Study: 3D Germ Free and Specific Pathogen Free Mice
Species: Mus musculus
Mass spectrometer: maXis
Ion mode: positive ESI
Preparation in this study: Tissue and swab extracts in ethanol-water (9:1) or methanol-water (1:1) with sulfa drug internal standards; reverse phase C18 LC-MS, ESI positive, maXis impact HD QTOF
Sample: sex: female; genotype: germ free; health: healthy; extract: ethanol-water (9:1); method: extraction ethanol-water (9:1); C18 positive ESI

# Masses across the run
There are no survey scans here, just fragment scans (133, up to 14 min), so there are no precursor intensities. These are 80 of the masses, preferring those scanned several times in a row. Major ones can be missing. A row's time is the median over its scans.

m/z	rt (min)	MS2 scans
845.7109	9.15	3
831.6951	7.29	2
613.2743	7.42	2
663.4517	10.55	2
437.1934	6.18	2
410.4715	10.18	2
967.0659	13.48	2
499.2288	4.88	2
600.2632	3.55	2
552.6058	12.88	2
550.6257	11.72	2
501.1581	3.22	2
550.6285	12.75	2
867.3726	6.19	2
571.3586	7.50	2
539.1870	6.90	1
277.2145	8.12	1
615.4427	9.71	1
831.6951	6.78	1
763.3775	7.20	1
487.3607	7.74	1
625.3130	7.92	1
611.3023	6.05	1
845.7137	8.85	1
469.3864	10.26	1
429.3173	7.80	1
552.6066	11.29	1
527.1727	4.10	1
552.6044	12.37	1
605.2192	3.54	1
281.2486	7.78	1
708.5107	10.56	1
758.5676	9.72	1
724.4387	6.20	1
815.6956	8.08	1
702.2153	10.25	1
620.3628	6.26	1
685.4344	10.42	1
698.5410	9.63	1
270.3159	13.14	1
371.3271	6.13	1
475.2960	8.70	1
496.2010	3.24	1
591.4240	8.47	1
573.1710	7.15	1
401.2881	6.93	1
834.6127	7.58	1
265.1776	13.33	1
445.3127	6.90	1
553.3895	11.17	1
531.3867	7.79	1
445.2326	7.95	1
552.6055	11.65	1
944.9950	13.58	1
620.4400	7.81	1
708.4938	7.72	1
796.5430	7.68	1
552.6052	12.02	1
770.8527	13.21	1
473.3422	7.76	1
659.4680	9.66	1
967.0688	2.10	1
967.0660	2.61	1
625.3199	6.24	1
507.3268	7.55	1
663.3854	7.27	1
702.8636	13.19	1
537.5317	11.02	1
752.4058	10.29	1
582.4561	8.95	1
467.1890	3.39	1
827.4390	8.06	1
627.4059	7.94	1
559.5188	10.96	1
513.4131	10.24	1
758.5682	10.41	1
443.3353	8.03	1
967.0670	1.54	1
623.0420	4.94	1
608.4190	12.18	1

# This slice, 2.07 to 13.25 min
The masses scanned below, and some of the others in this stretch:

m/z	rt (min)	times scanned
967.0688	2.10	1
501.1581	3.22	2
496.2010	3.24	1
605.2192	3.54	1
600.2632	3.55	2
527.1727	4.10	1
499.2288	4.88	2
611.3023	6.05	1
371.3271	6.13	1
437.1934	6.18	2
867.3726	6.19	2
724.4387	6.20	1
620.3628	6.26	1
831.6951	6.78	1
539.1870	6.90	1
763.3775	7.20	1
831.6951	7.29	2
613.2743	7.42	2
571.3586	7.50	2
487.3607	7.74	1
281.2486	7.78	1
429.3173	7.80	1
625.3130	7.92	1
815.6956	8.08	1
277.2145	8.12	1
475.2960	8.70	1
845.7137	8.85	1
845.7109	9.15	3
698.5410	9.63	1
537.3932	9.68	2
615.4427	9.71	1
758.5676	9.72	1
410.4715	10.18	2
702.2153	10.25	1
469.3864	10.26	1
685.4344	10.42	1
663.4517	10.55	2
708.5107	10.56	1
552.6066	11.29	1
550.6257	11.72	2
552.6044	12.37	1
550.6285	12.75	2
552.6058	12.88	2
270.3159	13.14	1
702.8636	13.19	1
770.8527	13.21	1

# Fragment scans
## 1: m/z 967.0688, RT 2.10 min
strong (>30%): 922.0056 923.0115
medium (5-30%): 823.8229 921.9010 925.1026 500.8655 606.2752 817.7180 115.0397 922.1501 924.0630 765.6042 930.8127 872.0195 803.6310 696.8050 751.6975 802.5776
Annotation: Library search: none. No confident formula. Mass differences fit HNCO to 924.0630. Low-mass fragments fit 115.0397 C5H7O3+.

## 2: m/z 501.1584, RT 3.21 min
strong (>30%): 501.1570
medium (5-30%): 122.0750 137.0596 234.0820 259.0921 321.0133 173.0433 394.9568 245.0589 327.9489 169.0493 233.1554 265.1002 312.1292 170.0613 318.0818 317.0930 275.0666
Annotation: Tentative composition C20H30NaO13+. Another ion of the same compound would help confirm this.

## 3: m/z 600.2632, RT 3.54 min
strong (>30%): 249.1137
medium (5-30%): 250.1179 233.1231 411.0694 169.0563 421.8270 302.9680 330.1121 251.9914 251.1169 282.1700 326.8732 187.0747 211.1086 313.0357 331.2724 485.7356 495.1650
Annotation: Likely Lyoniresinol 9'-glucoside, COc1cc(C2c3c(cc(OC)c(O)c3OC)CC(CO)C2COC2OC(CO)C(O)C(O)C2O)cc(OC)c1O or a close isomer (C28H38O13, [M+NH4]+).
Structure candidates for C28H38O13 [M+NH4]+, most likely first:
Lyoniresinol 9'-glucoside, COc1cc(C2c3c(cc(OC)c(O)c3OC)CC(CO)C2COC2OC(CO)C(O)C(O)C2O)cc(OC)c1O: 0.28
Lyoniresinol 9-glucoside, COc1cc(C2c3c(cc(OC)c(O)c3OC)CC(COC3OC(CO)C(O)C(O)C3O)C2CO)cc(OC)c1O: 0.11
COc1cc(C2c3c(cc(OC)c(OC)c3O)CC(COC3OC(CO)C(O)C(O)C3O)C2CO)cc(O)c1OC: 0.06
COc1cc(C2c3c(cc(OC)c(OC)c3O)CC(CO)C2COC2OC(CO)C(O)C(O)C2O)cc(OC)c1O: 0.05
COc1cc(C2c3cc(OC)c(O)c(OC)c3CC(CO)C2COC2OC(CO)C(O)C(O)C2O)cc(OC)c1O: 0.04
something else: 0.46
Annotated peaks:
m/z 187.0747 C12H11O2+
m/z 249.1137 C14H17O4+
m/z 282.1700 C15H24NO4+
m/z 313.0357 C16H9O7+
m/z 330.1121 C21H16NO3+

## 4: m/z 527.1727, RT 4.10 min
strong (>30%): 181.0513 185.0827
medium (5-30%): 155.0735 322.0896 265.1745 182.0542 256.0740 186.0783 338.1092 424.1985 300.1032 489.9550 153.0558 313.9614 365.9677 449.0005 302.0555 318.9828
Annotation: Tentative composition C24H31O13+. This scan alone may not settle the call.

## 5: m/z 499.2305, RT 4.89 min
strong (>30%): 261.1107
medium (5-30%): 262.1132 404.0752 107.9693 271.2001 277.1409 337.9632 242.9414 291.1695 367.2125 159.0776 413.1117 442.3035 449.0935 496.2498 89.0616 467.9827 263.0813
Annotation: Tentative composition C26H36NaO8+.
Annotated peaks:
m/z 159.0776 C9H12NaO+
m/z 277.1409 C14H22NaO4+
m/z 367.2125 C20H31O6+

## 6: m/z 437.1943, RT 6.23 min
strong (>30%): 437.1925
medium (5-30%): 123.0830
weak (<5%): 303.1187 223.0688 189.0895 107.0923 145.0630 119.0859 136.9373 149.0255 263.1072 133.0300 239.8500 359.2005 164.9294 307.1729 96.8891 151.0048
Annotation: Tentative composition C24H30NaO6+. This scan alone may not settle the call.

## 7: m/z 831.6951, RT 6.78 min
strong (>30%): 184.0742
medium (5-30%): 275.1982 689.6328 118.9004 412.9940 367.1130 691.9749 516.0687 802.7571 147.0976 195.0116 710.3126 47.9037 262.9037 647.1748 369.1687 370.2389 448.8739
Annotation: Tentatively the lipid SM 42:0;O4 (C47H97N2O8P, [M+H-H2O]+).

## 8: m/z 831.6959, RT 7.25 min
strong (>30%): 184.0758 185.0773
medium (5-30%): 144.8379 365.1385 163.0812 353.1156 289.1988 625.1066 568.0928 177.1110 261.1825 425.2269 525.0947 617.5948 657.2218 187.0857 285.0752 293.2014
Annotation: Tentative composition C47H96N2O7P+. This scan alone may not settle the call.

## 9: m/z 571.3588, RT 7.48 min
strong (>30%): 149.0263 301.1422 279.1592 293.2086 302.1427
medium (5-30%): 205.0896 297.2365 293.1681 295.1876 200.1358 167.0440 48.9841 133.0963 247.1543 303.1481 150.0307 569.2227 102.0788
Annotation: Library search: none. Formula candidates: C30H55N2O4S2+, score 0.14. Low-mass fragments fit 133.0963 C5H13N2O2+.

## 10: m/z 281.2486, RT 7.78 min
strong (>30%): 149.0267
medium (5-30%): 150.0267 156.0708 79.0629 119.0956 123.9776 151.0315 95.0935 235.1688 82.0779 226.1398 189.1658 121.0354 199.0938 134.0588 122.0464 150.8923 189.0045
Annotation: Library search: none. No confident formula.

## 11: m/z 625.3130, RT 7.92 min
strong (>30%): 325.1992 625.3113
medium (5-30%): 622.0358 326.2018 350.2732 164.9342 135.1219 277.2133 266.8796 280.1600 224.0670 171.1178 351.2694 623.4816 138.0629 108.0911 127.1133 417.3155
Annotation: Tentative composition C34H50KO8+. Another ion of the same compound would help confirm this. Much of the strong signal is not assigned to this ion.

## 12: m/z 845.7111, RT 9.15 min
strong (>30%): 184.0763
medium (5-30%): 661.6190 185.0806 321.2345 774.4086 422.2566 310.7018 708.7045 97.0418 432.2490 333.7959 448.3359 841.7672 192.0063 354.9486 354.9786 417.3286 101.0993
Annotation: Tentatively the lipid PC O-40:2 (C48H94NO7P, [M+NH4]+).
Annotated peaks:
m/z 184.0763 C12H10NO+
m/z 192.0063 C5H7NO5P+
m/z 432.2490 C21H39NO6P+
m/z 661.6190 C46H79NO+•

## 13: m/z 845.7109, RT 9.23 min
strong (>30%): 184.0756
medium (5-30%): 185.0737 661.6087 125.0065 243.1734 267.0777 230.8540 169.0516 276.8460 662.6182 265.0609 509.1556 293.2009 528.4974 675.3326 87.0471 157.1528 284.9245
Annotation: Tentatively the lipid PC O-40:2 (C48H94NO7P, [M+NH4]+).
Annotated peaks:
m/z 184.0756 C12H10NO+
m/z 243.1734 C17H23O+
m/z 293.2009 C20H25N2+
m/z 528.4974 C32H66NO4+
m/z 662.6182 C39H85NO4P+

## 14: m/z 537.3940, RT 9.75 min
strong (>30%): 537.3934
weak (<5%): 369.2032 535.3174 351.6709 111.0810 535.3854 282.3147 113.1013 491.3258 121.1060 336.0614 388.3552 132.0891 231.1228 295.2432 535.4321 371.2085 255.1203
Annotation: Tentative composition C35H53O4+.

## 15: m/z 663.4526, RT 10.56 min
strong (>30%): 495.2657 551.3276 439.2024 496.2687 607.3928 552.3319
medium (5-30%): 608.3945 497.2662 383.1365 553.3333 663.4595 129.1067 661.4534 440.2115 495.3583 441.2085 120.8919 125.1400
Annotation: Likely Tris(2,4-di-tert-butylphenyl)phosphate, CC(C)(C)c1ccc(OP(=O)(Oc2ccc(C(C)(C)C)cc2C(C)(C)C)Oc2ccc(C(C)(C)C)cc2C(C)(C)C)c(C(C)(C)C)c1 (C42H63O4P, [M+H]+).
Structure candidates for C42H63O4P [M+H]+, most likely first:
Tris(2,4-di-tert-butylphenyl)phosphate, CC(C)(C)c1ccc(OP(=O)(Oc2ccc(C(C)(C)C)cc2C(C)(C)C)Oc2ccc(C(C)(C)C)cc2C(C)(C)C)c(C(C)(C)C)c1: 0.80
something else: 0.20
Annotated peaks:
m/z 439.2024 C26H32O4P+
m/z 495.2657 C30H40O4P+
m/z 495.3583 C29H52O4P+
m/z 551.3276 C34H48O4P+
m/z 607.3928 C38H56O4P+ loss of C4H8

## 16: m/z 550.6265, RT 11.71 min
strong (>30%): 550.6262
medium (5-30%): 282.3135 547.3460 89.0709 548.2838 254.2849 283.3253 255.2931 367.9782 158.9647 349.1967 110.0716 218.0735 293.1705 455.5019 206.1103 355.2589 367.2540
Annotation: Tentative composition C38H80N+.

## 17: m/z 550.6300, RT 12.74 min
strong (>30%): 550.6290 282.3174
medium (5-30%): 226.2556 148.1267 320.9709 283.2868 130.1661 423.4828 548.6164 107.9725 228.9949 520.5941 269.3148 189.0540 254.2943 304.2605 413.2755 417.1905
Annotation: Tentative composition C38H80N+. This scan alone may not settle the call. Much of the strong signal is not assigned to this ion.

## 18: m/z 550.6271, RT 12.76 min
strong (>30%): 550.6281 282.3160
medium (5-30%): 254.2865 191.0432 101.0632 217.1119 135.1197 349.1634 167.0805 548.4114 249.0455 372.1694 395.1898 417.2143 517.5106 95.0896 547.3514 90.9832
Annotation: Tentative composition C38H80N+. Much of the strong signal is not assigned to this ion.

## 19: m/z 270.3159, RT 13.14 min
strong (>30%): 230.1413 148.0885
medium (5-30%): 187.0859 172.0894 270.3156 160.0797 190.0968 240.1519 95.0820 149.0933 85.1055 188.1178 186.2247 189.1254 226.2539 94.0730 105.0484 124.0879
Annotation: Tentative composition C18H40N+. Much of the strong signal is not assigned to this ion.

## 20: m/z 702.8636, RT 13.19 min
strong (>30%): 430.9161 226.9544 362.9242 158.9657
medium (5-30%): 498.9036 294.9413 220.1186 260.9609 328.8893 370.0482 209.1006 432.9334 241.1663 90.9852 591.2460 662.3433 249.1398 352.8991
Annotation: Reads as salt cluster ion. This scan alone may not settle the call.

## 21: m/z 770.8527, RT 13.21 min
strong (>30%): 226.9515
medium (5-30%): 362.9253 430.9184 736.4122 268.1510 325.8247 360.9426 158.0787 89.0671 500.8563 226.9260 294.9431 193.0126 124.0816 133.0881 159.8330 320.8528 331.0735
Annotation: Reads as salt cluster ion. This scan alone may not settle the call.

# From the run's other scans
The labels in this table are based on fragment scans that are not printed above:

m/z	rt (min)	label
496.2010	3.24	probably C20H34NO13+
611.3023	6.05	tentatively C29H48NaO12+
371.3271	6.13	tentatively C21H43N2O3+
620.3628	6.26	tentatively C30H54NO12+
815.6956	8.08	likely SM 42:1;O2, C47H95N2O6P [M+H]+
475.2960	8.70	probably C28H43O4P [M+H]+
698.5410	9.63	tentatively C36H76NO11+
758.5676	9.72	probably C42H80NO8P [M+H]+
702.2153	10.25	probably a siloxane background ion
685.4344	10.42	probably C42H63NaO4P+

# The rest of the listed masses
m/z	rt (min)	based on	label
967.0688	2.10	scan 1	unknown
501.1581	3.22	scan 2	tentatively C20H30NaO13+
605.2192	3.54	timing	probably [M+Na]+ of the molecule that gives 600.2632 (likely Lyoniresinol 9'-glucoside or an isomer)
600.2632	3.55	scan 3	likely Lyoniresinol 9'-glucoside or an isomer, C28H38O13 [M+NH4]+
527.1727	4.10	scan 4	tentatively C24H31O13+
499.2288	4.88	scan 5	tentatively C26H36NaO8+
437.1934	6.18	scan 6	tentatively C24H30NaO6+
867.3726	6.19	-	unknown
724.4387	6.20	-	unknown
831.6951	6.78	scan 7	tentatively SM 42:0;O4, C47H97N2O8P [M+H-H2O]+
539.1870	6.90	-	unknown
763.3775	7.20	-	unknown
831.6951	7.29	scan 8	tentatively C47H96N2O7P+
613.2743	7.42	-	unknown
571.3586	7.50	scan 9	unknown
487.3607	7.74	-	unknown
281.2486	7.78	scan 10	unknown
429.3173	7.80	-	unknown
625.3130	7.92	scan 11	tentatively C34H50KO8+ (the spectrum may be mixed)
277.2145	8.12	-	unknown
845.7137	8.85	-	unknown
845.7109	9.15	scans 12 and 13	tentatively PC O-40:2, C48H94NO7P [M+NH4]+
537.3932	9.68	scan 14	tentatively C35H53O4+
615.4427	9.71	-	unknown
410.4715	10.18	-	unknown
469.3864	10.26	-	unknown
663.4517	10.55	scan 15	likely Tris(2,4-di-tert-butylphenyl)phosphate, C42H63O4P [M+H]+, usually a lab contaminant
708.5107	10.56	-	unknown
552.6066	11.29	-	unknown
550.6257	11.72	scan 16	tentatively C38H80N+
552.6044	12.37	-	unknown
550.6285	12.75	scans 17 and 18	tentatively C38H80N+ (the spectrum may be mixed)
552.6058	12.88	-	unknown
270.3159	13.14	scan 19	tentatively C18H40N+ (the spectrum may be mixed)
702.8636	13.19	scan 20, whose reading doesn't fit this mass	unknown
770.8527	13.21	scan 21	probably a salt cluster ion

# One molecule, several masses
- At 3.55 min, 2 masses probably come from one molecule, likely Lyoniresinol 9'-glucoside or an isomer (C28H38O13): 600.2632 [M+NH4]+ and 605.2192 [M+Na]+.